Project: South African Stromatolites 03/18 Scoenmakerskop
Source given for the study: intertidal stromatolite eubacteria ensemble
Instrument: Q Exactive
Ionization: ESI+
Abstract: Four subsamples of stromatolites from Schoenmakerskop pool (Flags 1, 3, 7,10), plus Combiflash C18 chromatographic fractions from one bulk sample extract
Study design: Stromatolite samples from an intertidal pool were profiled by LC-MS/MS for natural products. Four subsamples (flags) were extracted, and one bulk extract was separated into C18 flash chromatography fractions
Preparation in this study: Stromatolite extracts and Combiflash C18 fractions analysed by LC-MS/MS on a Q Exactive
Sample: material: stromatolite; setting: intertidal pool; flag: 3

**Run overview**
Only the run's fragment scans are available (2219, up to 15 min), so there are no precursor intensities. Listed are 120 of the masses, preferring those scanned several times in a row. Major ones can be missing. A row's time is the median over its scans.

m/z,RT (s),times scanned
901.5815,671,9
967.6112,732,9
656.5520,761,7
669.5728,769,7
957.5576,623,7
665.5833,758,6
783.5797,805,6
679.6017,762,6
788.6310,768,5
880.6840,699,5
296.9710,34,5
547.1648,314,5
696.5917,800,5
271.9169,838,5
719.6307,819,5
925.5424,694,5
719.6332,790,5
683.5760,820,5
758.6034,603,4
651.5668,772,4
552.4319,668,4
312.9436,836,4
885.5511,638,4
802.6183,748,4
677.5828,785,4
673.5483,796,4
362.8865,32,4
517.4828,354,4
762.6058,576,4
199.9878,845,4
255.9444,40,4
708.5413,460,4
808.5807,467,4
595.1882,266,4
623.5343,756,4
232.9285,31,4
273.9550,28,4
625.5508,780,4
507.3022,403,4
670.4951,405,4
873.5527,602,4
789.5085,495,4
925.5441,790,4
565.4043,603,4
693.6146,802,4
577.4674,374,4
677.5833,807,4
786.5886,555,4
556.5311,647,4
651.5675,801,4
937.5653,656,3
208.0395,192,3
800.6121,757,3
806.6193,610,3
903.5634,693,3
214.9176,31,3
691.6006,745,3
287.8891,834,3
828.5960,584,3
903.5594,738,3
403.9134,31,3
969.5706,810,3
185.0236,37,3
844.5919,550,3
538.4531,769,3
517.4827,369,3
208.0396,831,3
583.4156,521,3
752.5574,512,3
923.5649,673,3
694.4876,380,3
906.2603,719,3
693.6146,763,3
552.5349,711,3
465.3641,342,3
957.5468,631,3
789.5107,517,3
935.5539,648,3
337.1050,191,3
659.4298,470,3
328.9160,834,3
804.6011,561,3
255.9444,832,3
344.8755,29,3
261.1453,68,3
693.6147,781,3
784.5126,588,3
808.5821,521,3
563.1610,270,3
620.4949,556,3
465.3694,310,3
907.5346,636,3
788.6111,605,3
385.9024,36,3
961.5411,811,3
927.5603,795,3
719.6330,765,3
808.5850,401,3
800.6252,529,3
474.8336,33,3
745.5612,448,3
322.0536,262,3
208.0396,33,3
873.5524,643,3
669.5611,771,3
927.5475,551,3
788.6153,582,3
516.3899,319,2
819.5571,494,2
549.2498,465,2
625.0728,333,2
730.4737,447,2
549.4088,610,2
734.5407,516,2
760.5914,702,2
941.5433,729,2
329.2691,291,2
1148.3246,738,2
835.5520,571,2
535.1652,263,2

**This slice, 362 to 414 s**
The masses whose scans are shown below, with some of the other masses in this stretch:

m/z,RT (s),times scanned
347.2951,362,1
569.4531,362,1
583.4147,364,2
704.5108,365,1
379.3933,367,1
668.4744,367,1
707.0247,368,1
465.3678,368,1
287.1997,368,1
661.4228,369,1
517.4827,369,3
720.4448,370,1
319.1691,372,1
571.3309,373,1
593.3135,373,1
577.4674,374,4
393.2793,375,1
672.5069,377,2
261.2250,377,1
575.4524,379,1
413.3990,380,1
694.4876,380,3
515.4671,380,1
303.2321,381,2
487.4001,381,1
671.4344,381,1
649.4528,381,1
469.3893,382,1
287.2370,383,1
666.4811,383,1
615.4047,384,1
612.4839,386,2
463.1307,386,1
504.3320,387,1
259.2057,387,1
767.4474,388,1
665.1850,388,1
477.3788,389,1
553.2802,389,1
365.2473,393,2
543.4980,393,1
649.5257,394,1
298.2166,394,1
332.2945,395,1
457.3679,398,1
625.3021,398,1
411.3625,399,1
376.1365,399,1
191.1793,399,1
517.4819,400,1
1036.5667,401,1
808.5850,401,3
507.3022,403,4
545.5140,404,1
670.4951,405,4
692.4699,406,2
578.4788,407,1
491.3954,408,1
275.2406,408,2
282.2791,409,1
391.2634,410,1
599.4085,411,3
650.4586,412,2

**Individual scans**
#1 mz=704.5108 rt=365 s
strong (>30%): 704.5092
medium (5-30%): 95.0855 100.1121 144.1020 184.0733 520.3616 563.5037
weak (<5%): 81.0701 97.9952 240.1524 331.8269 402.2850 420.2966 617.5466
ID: Fragments with one fitting formula: 100.1121 C6H14N+, 95.0855 C7H11+, 81.0701 C6H9+.

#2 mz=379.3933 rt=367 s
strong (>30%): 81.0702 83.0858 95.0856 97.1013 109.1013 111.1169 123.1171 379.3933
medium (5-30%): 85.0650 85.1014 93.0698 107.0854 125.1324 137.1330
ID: The ion is C26H51O+. Estimated probability 0.98.
Assigned peaks:
81.0702 C6H9+
83.0858 C6H11+
85.0650 C5H9O+
85.1014 C6H13+
93.0698 C7H9+
95.0856 C7H11+
97.1013 C7H13+
107.0854 C8H11+
109.1013 C8H13+
111.1169 C8H15+
123.1171 C9H15+
125.1324 C9H17+
137.1330 C10H17+
379.3933 C26H51O+ precursor

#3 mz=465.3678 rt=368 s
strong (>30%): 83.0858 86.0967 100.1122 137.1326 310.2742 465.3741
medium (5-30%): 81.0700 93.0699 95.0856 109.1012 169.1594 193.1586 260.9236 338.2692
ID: The ion is C27H49N2O4+. Estimated probability 0.95.
Assigned peaks:
81.0700 C6H9+
83.0858 C6H11+
86.0967 C5H12N+
93.0699 C7H9+
95.0856 C7H11+
100.1122 C6H14N+
109.1012 C8H13+
137.1326 C10H17+
169.1594 C11H21O+
193.1586 C13H21O+
310.2742 C19H36NO2+ (loss of C8H13NO2)
338.2692 C20H36NO3+ (loss of C7H13NO)
465.3741 C27H49N2O4+ precursor

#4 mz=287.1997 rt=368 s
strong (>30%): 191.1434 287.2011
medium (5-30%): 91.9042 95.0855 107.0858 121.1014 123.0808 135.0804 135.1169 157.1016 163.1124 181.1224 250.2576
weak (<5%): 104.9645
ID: The ion is C19H27O2+. Estimated probability 1.00.
Assigned peaks:
95.0855 C7H11+ (loss of C12H16O2)
107.0858 C8H11+ (loss of C11H16O2)
121.1014 C9H13+ (loss of C10H14O2)
123.0808 C8H11O+ (loss of C11H16O)
135.0804 C9H11O+ (loss of C10H16O)
135.1169 C10H15+ (loss of C9H12O2)
157.1016 C12H13+ (loss of C7H14O2)
163.1124 C11H15O+ (loss of C8H12O)
181.1224 C11H17O2+ (loss of C8H10)
191.1434 C13H19O+ (loss of C6H8O)
287.2011 C19H27O2+ precursor

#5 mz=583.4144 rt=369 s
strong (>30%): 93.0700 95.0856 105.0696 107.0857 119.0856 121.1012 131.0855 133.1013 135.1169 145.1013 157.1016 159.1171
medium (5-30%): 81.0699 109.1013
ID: The ion is C40H55O3+. Another ion of the same compound would help confirm this. Estimated probability 0.96.
Assigned peaks:
81.0699 C6H9+
93.0700 C7H9+
95.0856 C7H11+
105.0696 C8H9+
107.0857 C8H11+
109.1013 C8H13+
119.0856 C9H11+
121.1012 C9H13+
131.0855 C10H11+
133.1013 C10H13+
135.1169 C10H15+
145.1013 C11H13+
157.1016 C12H13+
159.1171 C12H15+

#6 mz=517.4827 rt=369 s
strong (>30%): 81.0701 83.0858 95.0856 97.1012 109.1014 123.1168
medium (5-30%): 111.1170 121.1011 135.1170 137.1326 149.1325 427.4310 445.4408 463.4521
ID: C31H65O5+; most likely C31H64O5 as [M+H]+. No structure assigned. Estimated probability 0.97. Class: Fatty Acyls.
Assigned peaks:
81.0701 C6H9+
83.0858 C6H11+
95.0856 C7H11+
97.1012 C7H13+
109.1014 C8H13+
111.1170 C8H15+
121.1011 C9H13+
123.1168 C9H15+
135.1170 C10H15+
137.1326 C10H17+
149.1325 C11H17+
427.4310 C31H55+
445.4408 C31H57O+
463.4521 C31H59O2+ (loss of 3 H2O)

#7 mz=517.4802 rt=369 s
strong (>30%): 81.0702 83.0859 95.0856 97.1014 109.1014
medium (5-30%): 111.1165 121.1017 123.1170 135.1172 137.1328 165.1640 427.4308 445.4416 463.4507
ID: C31H65O5+; most likely C31H64O5 as [M+H]+. No structure assigned. Estimated probability 0.97. Class: Fatty Acyls.
Assigned peaks:
81.0702 C6H9+
83.0859 C6H11+
95.0856 C7H11+
97.1014 C7H13+
109.1014 C8H13+
111.1165 C8H15+
121.1017 C9H13+
123.1170 C9H15+
135.1172 C10H15+
137.1328 C10H17+
165.1640 C12H21+
427.4308 C31H55+
445.4416 C31H57O+
463.4507 C31H59O2+ (loss of 3 H2O)

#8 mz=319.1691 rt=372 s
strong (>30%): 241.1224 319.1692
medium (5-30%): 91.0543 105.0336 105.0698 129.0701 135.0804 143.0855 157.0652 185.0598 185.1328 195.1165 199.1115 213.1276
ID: C22H23O2+; most likely C22H22O2 as [M+H]+. No structure assigned. Estimated probability 0.97.
Assigned peaks:
91.0543 C7H7+
105.0336 C7H5O+
105.0698 C8H9+
129.0701 C10H9+ (loss of C12H14O2)
135.0804 C9H11O+ (loss of C13H12O)
143.0855 C11H11+ (loss of C11H12O2)
157.0652 C11H9O+ (loss of C11H14O)
185.0598 C12H9O2+ (loss of C10H14)
185.1328 C14H17+ (loss of C8H6O2)
195.1165 C15H15+ (loss of C7H8O2)
199.1115 C14H15O+ (loss of C8H8O)
213.1276 C15H17O+ (loss of C7H6O)
241.1224 C16H17O2+ (loss of C6H6)
319.1692 C22H23O2+ precursor
Possible structures for C22H22O2 [M+H]+ (probability):
0.22 Deoxyenhygrolide B, CC(C)CC1=C(Cc2ccccc2)C(=O)OC1=Cc1ccccc1
0.78 something else

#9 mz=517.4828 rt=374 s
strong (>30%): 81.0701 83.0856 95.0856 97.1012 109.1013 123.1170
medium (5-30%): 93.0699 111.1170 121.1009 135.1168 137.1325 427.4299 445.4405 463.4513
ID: C31H65O5+; most likely C31H64O5 as [M+H]+. No structure assigned. Estimated probability 0.96. Class: Fatty Acyls.
Assigned peaks:
81.0701 C6H9+
83.0856 C6H11+
93.0699 C7H9+
95.0856 C7H11+
97.1012 C7H13+
109.1013 C8H13+
111.1170 C8H15+
121.1009 C9H13+
123.1170 C9H15+
135.1168 C10H15+
137.1325 C10H17+
427.4299 C31H55+
445.4405 C31H57O+
463.4513 C31H59O2+ (loss of 3 H2O)

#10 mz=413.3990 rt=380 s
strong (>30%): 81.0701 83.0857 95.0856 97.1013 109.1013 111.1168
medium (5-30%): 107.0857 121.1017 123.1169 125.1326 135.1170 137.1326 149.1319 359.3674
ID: C26H53O3+; most likely C26H52O3 as [M+H]+. No structure assigned. Estimated probability 0.86.
Assigned peaks:
81.0701 C6H9+
83.0857 C6H11+
95.0856 C7H11+
97.1013 C7H13+
107.0857 C8H11+
109.1013 C8H13+
111.1168 C8H15+
121.1017 C9H13+
123.1169 C9H15+
125.1326 C9H17+
135.1170 C10H15+
137.1326 C10H17+
149.1319 C11H17+
359.3674 C26H47+ (loss of 3 H2O)

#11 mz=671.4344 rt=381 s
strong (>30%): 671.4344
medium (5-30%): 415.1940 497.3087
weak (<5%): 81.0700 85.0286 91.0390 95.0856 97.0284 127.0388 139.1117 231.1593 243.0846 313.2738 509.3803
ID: Ion formula probably C36H63O11+. Another ion of the same compound would help confirm this.

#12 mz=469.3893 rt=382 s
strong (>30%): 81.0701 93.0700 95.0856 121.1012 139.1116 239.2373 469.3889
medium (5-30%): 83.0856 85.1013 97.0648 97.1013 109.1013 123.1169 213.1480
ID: Ion formula probably C28H53O5+. Estimated probability 0.61.
Assigned peaks:
81.0701 C6H9+
83.0856 C6H11+
85.1013 C6H13+
93.0700 C7H9+
95.0856 C7H11+
97.0648 C6H9O+
97.1013 C7H13+
109.1013 C8H13+
121.1012 C9H13+
123.1169 C9H15+
139.1116 C9H15O+
213.1480 C12H21O3+
239.2373 C16H31O+
469.3889 C28H53O5+ precursor

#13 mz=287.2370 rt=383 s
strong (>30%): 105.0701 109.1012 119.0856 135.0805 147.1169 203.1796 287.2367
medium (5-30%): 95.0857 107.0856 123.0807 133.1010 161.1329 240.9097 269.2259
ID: The ion is C20H31O+. Estimated probability 1.00.
Assigned peaks:
95.0857 C7H11+ (loss of C13H20O)
105.0701 C8H9+ (loss of C12H22O)
107.0856 C8H11+ (loss of C12H20O)
109.1012 C8H13+ (loss of C12H18O)
119.0856 C9H11+ (loss of C11H20O)
123.0807 C8H11O+ (loss of C12H20)
133.1010 C10H13+ (loss of C10H18O)
135.0805 C9H11O+ (loss of C11H20)
147.1169 C11H15+ (loss of C9H16O)
161.1329 C12H17+ (loss of C8H14O)
203.1796 C15H23+ (loss of C5H8O)
269.2259 C20H29+ (loss of H2O)
287.2367 C20H31O+ precursor

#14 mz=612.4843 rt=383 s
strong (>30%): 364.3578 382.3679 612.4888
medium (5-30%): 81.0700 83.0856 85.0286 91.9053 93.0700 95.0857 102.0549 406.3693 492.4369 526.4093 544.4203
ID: Tentatively the lipid HexCer 29:1;O2 (C35H67NO8, [M+H-H2O]+). Estimated probability 0.54.
Assigned peaks:
81.0700 C6H9+
83.0856 C6H11+
85.0286 C4H5O2+
93.0700 C7H9+
95.0857 C7H11+
102.0549 C4H8NO2+
364.3578 C24H46NO+
382.3679 C24H48NO2+
406.3693 C26H48NO2+
526.4093 C30H56NO6+ (loss of C5H10O)
544.4203 C30H58NO7+ (loss of C5H8)
612.4888 C35H66NO7+ precursor

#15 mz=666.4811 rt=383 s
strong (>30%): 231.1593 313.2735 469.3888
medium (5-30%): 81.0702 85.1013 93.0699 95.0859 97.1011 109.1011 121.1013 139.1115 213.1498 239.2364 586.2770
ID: Fragments with one fitting formula: 121.1013 C9H13+, 109.1011 C8H13+, 97.1011 C7H13+, 95.0859 C7H11+, 93.0699 C7H9+, 85.1013 C6H13+, 81.0702 C6H9+.

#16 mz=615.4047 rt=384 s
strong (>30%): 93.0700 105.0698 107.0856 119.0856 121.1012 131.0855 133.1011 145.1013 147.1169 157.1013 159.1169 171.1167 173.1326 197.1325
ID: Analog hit: Astaxanthin | CC(C=CC=C(C)C=CC1C(C)C(=O)C(=O)CC1(C)C)=CC=CC=C(C)C=CC=C(C)C=CC1C(C)C(=O)C(=O)CC1(C)C | [M+H]+ | delta +18.0106 | +H2O. 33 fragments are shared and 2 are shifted. Ion formula C40H55O5+. Most simply water added: a hydrated form, or a less dehydrated ion of the same compound, position undetermined. The scaffold is a hypothesis.
Assigned peaks:
93.0700 C7H9+
105.0698 C8H9+
107.0856 C8H11+
119.0856 C9H11+
121.1012 C9H13+
131.0855 C10H11+
133.1011 C10H13+
145.1013 C11H13+
147.1169 C11H15+
157.1013 C12H13+
159.1169 C12H15+
171.1167 C13H15+
173.1326 C13H17+
197.1325 C15H17+

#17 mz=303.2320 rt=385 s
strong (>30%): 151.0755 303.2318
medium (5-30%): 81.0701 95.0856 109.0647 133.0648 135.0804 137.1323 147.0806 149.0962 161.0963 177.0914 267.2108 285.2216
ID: The ion is C20H31O2+. Estimated probability 1.00.
Assigned peaks:
81.0701 C6H9+
95.0856 C7H11+
109.0647 C7H9O+ (loss of C13H22O)
133.0648 C9H9O+ (loss of C11H22O)
135.0804 C9H11O+ (loss of C11H20O)
137.1323 C10H17+ (loss of C10H14O2)
147.0806 C10H11O+ (loss of C10H20O)
149.0962 C10H13O+ (loss of C10H18O)
151.0755 C9H11O2+ (loss of C11H20)
161.0963 C11H13O+ (loss of C9H18O)
177.0914 C11H13O2+ (loss of C9H18)
267.2108 C20H27+ (loss of 2 H2O)
285.2216 C20H29O+ (loss of H2O)
303.2318 C20H31O2+ precursor

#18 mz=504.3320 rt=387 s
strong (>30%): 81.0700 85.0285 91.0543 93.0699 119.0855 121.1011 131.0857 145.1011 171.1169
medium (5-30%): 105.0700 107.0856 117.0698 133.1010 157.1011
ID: The ion is C29H46NO6+. Estimated probability 0.93.
Assigned peaks:
81.0700 C6H9+
85.0285 C4H5O2+
91.0543 C7H7+
93.0699 C7H9+
105.0700 C8H9+
107.0856 C8H11+
117.0698 C9H9+
119.0855 C9H11+
121.1011 C9H13+
131.0857 C10H11+
133.1010 C10H13+
145.1011 C11H13+
157.1011 C12H13+
171.1169 C13H15+

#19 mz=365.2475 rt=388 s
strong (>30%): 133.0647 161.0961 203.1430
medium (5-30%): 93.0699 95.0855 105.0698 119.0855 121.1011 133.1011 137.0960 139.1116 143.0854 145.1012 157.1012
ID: C25H33O2+; most likely C25H32O2 as [M+H]+. No structure assigned. Estimated probability 0.99. Class: Prenol lipids.
Assigned peaks:
93.0699 C7H9+
95.0855 C7H11+
105.0698 C8H9+
119.0855 C9H11+
121.1011 C9H13+
133.0647 C9H9O+
133.1011 C10H13+
137.0960 C9H13O+
139.1116 C9H15O+
143.0854 C11H11+
145.1012 C11H13+
157.1012 C12H13+
161.0961 C11H13O+
203.1430 C14H19O+ (loss of C11H14O)
Possible structures for C25H32O2 [M+H]+ (probability):
0.09 CC(C=O)=CC=CC=C(C)C=CC=C(C)C=CC1=C(C)C(=O)CCC1(C)C (in silico)
0.04 CC(C=CC1=C(O)CCCC1(C)C)=CC=CC(C)=Cc1ccc(O)c(C)c1
0.87 something else

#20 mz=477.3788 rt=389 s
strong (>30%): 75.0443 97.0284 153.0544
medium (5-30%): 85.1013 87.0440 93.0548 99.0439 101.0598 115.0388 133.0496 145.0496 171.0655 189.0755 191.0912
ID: C26H53O7+; most likely C26H52O7 as [M+H]+. No structure assigned. Estimated probability 0.97. Class: Glycerolipids.
Assigned peaks:
75.0443 C3H7O2+
85.1013 C6H13+
87.0440 C4H7O2+
93.0548 C3H9O3+
97.0284 C5H5O2+
99.0439 C5H7O2+
101.0598 C5H9O2+
115.0388 C5H7O3+
133.0496 C5H9O4+
145.0496 C6H9O4+
153.0544 C8H9O3+
171.0655 C8H11O4+
189.0755 C8H13O5+
191.0912 C8H15O5+
Possible structures for C26H52O7 [M+H]+ (probability):
0.13 CCCCCCCCCCCCCCCCCCOCC(O)COC1C(O)C(O)C(O)C1O (in silico)
0.04 CCCCCCCCCCCCCCCCCCOCC(CO)OC1OCC(O)C(O)C1O
0.03 2-(2-hydroxy-3-octadecoxypropoxy)oxane-3,4,5-triol, CCCCCCCCCCCCCCCCCCOCC(O)COC1OCC(O)C(O)C1O
0.03 CC(C)CCCCCCCCCCCCCCCOCC(O)COC1C(O)C(O)C(O)C1O (in silico)
0.77 something else

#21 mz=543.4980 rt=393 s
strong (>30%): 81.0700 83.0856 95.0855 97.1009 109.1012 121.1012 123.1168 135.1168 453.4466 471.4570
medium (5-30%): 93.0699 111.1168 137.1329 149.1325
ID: C33H67O5+; most likely C33H66O5 as [M+H]+. No structure assigned. Estimated probability 0.99.
Assigned peaks:
81.0700 C6H9+
83.0856 C6H11+
93.0699 C7H9+
95.0855 C7H11+
97.1009 C7H13+
109.1012 C8H13+
111.1168 C8H15+
121.1012 C9H13+
123.1168 C9H15+
135.1168 C10H15+
137.1329 C10H17+
149.1325 C11H17+
453.4466 C33H57+
471.4570 C33H59O+
Possible structures for C33H66O5 [M+H]+ (probability):
0.13 2-[2,2,3,3-tetrakis(2-hydroxyethyl)cyclotricosyl]ethanol, OCCC1CCCCCCCCCCCCCCCCCCCCC(CCO)(CCO)C1(CCO)CCO
0.10 cyclotritriacontane-1,1,2,2,3-pentol, OC1CCCCCCCCCCCCCCCCCCCCCCCCCCCCCCC(O)(O)C1(O)O
0.07 [2,2,3,3-tetrakis(hydroxymethyl)cyclooctacosyl]methanol, OCC1CCCCCCCCCCCCCCCCCCCCCCCCCC(CO)(CO)C1(CO)CO
0.70 something else

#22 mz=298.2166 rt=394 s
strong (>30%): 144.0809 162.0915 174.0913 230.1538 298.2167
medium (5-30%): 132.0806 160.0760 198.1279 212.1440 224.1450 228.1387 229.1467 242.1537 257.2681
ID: C20H28NO+; most likely C20H27NO as [M+H]+. No structure assigned. Estimated probability 0.86.
Assigned peaks:
132.0806 C9H10N+ (loss of C11H18O)
144.0809 C10H10N+ (loss of C10H18O)
160.0760 C10H10NO+ (loss of C10H18)
162.0915 C10H12NO+ (loss of C10H16)
174.0913 C11H12NO+ (loss of C9H16)
198.1279 C14H16N+ (loss of C6H12O)
212.1440 C15H18N+ (loss of C5H10O)
228.1387 C15H18NO+ (loss of C5H10)
229.1467 C15H19NO+•
230.1538 C15H20NO+ (loss of C5H8)
242.1537 C16H20NO+ (loss of C4H8)
298.2167 C20H28NO+ precursor

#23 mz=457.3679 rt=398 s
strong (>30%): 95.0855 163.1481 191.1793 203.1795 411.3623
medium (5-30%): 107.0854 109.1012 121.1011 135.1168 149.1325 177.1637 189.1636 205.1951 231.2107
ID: C30H49O3+; most likely C30H48O3 as [M+H]+. No structure assigned. Estimated probability 0.97. Class: Prenol lipids.
Assigned peaks:
95.0855 C7H11+
107.0854 C8H11+
109.1012 C8H13+
121.1011 C9H13+
135.1168 C10H15+
149.1325 C11H17+
163.1481 C12H19+
177.1637 C13H21+
189.1636 C14H21+
191.1793 C14H23+
203.1795 C15H23+
205.1951 C15H25+
231.2107 C17H27+
411.3623 C29H47O+ (loss of CH2O2)

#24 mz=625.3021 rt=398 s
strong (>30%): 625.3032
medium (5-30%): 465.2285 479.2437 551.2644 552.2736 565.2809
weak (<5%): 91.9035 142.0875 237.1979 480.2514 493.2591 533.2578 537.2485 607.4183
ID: C36H41N4O6+; most likely C36H40N4O6 as [M+H]+. No structure assigned. Estimated probability 0.90. Class: Tetrapyrroles and derivatives.
Assigned peaks:
533.2578 C33H33N4O3+ (loss of C3H8O3)
537.2485 C32H33N4O4+ (loss of C4H8O2)
551.2644 C33H35N4O4+ (loss of C3H6O2)
552.2736 C35H38NO5+ (loss of CH3N3O)
565.2809 C34H37N4O4+ (loss of C2H4O2)
625.3032 C36H41N4O6+ precursor
Possible structures for C36H40N4O6 [M+H]+ (probability):
0.08 COC(=O)CCC1=C(C)c2cc3[nH]c(cc3C)cc3[nH]c(cc4nc(cc1n2)C(CCC(=O)OC)=C4C)c(CCC(=O)OC)c3C
0.03 COC(=O)CCC1=C(C)c2cc3[nH]c(cc4[nH]c(cc5nc(cc1n2)C(CCC(=O)OC)=C5C)c(=C(C)O)c4C)c(=C(C)O)c3C
0.89 something else

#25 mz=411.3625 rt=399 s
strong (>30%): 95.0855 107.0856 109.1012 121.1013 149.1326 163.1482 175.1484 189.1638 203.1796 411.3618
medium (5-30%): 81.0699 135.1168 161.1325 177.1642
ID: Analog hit: Katonic acid methyl ester | COC(=O)C1(C)CCC2(C)CCC3(C)C(=CCC4C5(C)CCC(O)C(C)(C)C5CCC43C)C2C1 | [M+H-H2O]+ | delta -42.0106 | -C2H2O. 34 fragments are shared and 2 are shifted. That gives C29H47O+. The formula is firmer than the structure.
Assigned peaks:
81.0699 C6H9+
95.0855 C7H11+
107.0856 C8H11+
109.1012 C8H13+
121.1013 C9H13+
135.1168 C10H15+
149.1326 C11H17+
161.1325 C12H17+
163.1482 C12H19+
175.1484 C13H19+
177.1642 C13H21+
189.1638 C14H21+
203.1796 C15H23+
411.3618 C29H47O+ precursor

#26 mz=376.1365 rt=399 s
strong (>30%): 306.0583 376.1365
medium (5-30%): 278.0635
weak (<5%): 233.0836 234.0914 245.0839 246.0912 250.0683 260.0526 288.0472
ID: Candidate ion formulas, none certain: C23H22NO2S+ 0.87. Top candidate: [M+H]+ of C23H21NO2S. If C23H22NO2S+: fragment formulas: 306.0583 C18H12NO2S+, 278.0635 C17H12NOS+, 246.0912 C17H12NO+.

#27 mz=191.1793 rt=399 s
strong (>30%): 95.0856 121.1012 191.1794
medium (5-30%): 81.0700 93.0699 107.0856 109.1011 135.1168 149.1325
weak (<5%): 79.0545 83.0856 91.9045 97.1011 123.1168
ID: The ion is C14H23+. Estimated probability 1.00.
Assigned peaks:
79.0545 C6H7+ (loss of C8H16)
81.0700 C6H9+ (loss of C8H14)
83.0856 C6H11+ (loss of C8H12)
93.0699 C7H9+ (loss of C7H14)
95.0856 C7H11+ (loss of C7H12)
97.1011 C7H13+ (loss of C7H10)
107.0856 C8H11+ (loss of C6H12)
109.1011 C8H13+ (loss of C6H10)
121.1012 C9H13+ (loss of C5H10)
123.1168 C9H15+ (loss of C5H8)
135.1168 C10H15+ (loss of C4H8)
149.1325 C11H17+ (loss of C3H6)
191.1794 C14H23+ precursor

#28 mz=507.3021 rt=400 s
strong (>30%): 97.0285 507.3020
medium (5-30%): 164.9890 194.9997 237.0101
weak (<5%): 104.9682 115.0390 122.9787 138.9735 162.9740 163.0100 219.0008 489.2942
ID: Ion formula probably C39H39+. May be an in-source fragment. Much of the strong signal is not assigned to this ion.

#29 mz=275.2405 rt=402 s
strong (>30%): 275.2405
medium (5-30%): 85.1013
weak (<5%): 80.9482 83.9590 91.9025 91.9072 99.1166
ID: C16H35OS+; most likely C16H34OS as [M+H]+. No structure assigned. A better scan would help confirm this. Estimated probability 0.71.
Assigned peaks:
85.1013 C6H13+ (loss of C10H22OS)
99.1166 C7H15+ (loss of C9H20OS)
275.2405 C16H35OS+ precursor
Possible structures for C16H34OS [M+H]+ (probability):
0.24 1-octylsulfinyloctane, CCCCCCCCS(=O)CCCCCCCC
0.76 something else

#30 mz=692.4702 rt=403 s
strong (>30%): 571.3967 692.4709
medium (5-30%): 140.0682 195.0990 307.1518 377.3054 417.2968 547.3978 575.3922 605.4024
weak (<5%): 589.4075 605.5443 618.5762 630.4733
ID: Ion formula probably C37H67NNaO9+. Estimated probability 0.57.
Assigned peaks:
140.0682 C5H11NNaO2+
195.0990 C9H16NaO3+
307.1518 C15H24NaO5+
377.3054 C24H41O3+
417.2968 C24H42NaO4+
571.3967 C33H56NaO6+ (loss of C4H11NO3)
692.4709 C37H67NNaO9+ precursor

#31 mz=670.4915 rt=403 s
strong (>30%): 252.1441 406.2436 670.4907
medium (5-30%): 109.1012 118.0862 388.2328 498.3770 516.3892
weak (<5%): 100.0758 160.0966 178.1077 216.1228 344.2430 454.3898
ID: Fragments with one fitting formula: 118.0862 C5H12NO2+, 109.1012 C8H13+. Candidate ion formulas, none certain: C37H68NO9+ 0.41.

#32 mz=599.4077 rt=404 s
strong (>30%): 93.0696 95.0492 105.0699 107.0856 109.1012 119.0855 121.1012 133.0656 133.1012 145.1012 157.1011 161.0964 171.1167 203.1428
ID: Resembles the [M+H]+ spectrum of Antheraxanthin (CC(C=CC=C(C)C=CC1=C(C)CC(O)CC1(C)C)=CC=CC=C(C)C=CC=C(C)C=CC12OC1(C)CC(O)CC2(C)C, m/z 585.4302); the precursor differs by +O -H2. (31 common, 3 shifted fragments) Ion C40H55O4+, neutral C40H54O4. The link is tentative.
Assigned peaks:
93.0696 C7H9+
105.0699 C8H9+
107.0856 C8H11+
109.1012 C8H13+
119.0855 C9H11+
121.1012 C9H13+
133.0656 C9H9O+
133.1012 C10H13+
145.1012 C11H13+
157.1011 C12H13+
161.0964 C11H13O+
171.1167 C13H15+
203.1428 C14H19O+

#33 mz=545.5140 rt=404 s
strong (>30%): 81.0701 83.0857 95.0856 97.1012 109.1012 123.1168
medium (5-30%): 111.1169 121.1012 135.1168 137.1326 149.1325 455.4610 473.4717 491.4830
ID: C33H69O5+; most likely C33H68O5 as [M+H]+. No structure assigned. Estimated probability 0.98.
Assigned peaks:
81.0701 C6H9+
83.0857 C6H11+
95.0856 C7H11+
97.1012 C7H13+
109.1012 C8H13+
111.1169 C8H15+
121.1012 C9H13+
123.1168 C9H15+
135.1168 C10H15+
137.1326 C10H17+
149.1325 C11H17+
455.4610 C33H59+
473.4717 C33H61O+
491.4830 C33H63O2+ (loss of 3 H2O)

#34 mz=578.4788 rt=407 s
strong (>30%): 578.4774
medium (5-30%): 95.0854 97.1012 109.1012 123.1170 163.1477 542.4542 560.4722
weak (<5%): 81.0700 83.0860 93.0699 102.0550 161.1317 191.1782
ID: Fragments with one fitting formula: 163.1477 C12H19+, 123.1170 C9H15+, 109.1012 C8H13+, 102.0550 C4H8NO2+, 97.1012 C7H13+, 95.0854 C7H11+, 93.0699 C7H9+, 83.0860 C6H11+, 81.0700 C6H9+.

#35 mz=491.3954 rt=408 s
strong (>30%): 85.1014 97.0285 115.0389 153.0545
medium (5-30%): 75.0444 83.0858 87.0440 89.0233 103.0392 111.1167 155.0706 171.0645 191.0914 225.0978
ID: The ion is C27H55O7+. Estimated probability 0.98.
Assigned peaks:
75.0444 C3H7O2+
83.0858 C6H11+
85.1014 C6H13+
87.0440 C4H7O2+
89.0233 C3H5O3+
97.0285 C5H5O2+
103.0392 C4H7O3+
111.1167 C8H15+
115.0389 C5H7O3+
153.0545 C8H9O3+
155.0706 C8H11O3+
171.0645 C8H11O4+
191.0914 C8H15O5+
225.0978 C8H17O7+

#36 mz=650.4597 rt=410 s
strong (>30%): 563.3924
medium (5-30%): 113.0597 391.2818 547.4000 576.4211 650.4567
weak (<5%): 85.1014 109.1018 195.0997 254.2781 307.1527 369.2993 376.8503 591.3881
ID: Ion formula probably C35H65NNaO8+. Another ion of the same compound would help confirm this. Estimated probability 0.52.
Assigned peaks:
113.0597 C6H9O2+
195.0997 C9H16NaO3+
391.2818 C22H40NaO4+
576.4211 C32H59NNaO6+ (loss of C3H6O2)
650.4567 C35H65NNaO8+ precursor

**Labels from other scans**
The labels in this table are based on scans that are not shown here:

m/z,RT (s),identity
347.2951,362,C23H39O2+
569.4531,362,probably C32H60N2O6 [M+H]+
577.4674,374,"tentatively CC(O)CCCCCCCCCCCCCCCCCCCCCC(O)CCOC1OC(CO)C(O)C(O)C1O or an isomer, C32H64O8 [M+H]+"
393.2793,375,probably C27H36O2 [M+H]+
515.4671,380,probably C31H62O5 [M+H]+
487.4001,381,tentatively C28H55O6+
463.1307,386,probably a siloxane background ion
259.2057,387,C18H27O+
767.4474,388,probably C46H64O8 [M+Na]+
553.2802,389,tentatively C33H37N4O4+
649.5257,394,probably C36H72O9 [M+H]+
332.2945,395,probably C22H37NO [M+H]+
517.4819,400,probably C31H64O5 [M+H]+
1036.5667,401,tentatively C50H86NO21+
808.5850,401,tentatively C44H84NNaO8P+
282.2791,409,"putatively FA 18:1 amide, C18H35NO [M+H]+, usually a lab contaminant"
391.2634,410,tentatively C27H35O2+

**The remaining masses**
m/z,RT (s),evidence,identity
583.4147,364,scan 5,probably C40H55O3+
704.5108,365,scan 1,not assigned
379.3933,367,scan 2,C26H51O+
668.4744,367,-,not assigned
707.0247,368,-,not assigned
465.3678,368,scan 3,C27H49N2O4+
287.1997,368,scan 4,C19H27O2+
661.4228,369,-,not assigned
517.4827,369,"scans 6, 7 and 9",probably C31H64O5 [M+H]+
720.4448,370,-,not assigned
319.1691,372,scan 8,probably C22H22O2 [M+H]+
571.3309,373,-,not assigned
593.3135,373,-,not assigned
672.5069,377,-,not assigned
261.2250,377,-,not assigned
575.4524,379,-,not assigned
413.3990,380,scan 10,probably C26H52O3 [M+H]+
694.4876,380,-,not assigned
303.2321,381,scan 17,C20H31O2+
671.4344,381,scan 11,tentatively C36H63O11+
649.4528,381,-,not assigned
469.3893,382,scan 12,tentatively C28H53O5+
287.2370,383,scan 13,C20H31O+
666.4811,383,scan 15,not assigned
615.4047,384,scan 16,C40H55O5+
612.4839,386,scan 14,"tentatively HexCer 29:1;O2, C35H67NO8 [M+H-H2O]+"
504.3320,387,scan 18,C29H46NO6+
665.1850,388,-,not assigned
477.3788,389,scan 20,probably C26H52O7 [M+H]+
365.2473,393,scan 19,probably C25H32O2 [M+H]+
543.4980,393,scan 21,probably C33H66O5 [M+H]+
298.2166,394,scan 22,probably C20H27NO [M+H]+
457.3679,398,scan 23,probably C30H48O3 [M+H]+
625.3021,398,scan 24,probably C36H40N4O6 [M+H]+
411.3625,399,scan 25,C29H47O+
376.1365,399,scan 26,not assigned
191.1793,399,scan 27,C14H23+
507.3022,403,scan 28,tentatively C39H39+ (the spectrum may be mixed)
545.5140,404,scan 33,probably C33H68O5 [M+H]+
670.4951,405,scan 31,not assigned
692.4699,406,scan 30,tentatively C37H67NNaO9+
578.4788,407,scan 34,not assigned
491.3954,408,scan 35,C27H55O7+
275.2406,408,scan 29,probably C16H34OS [M+H]+
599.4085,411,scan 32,probably C40H54O4 [M+H]+
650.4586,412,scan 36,tentatively C35H65NNaO8+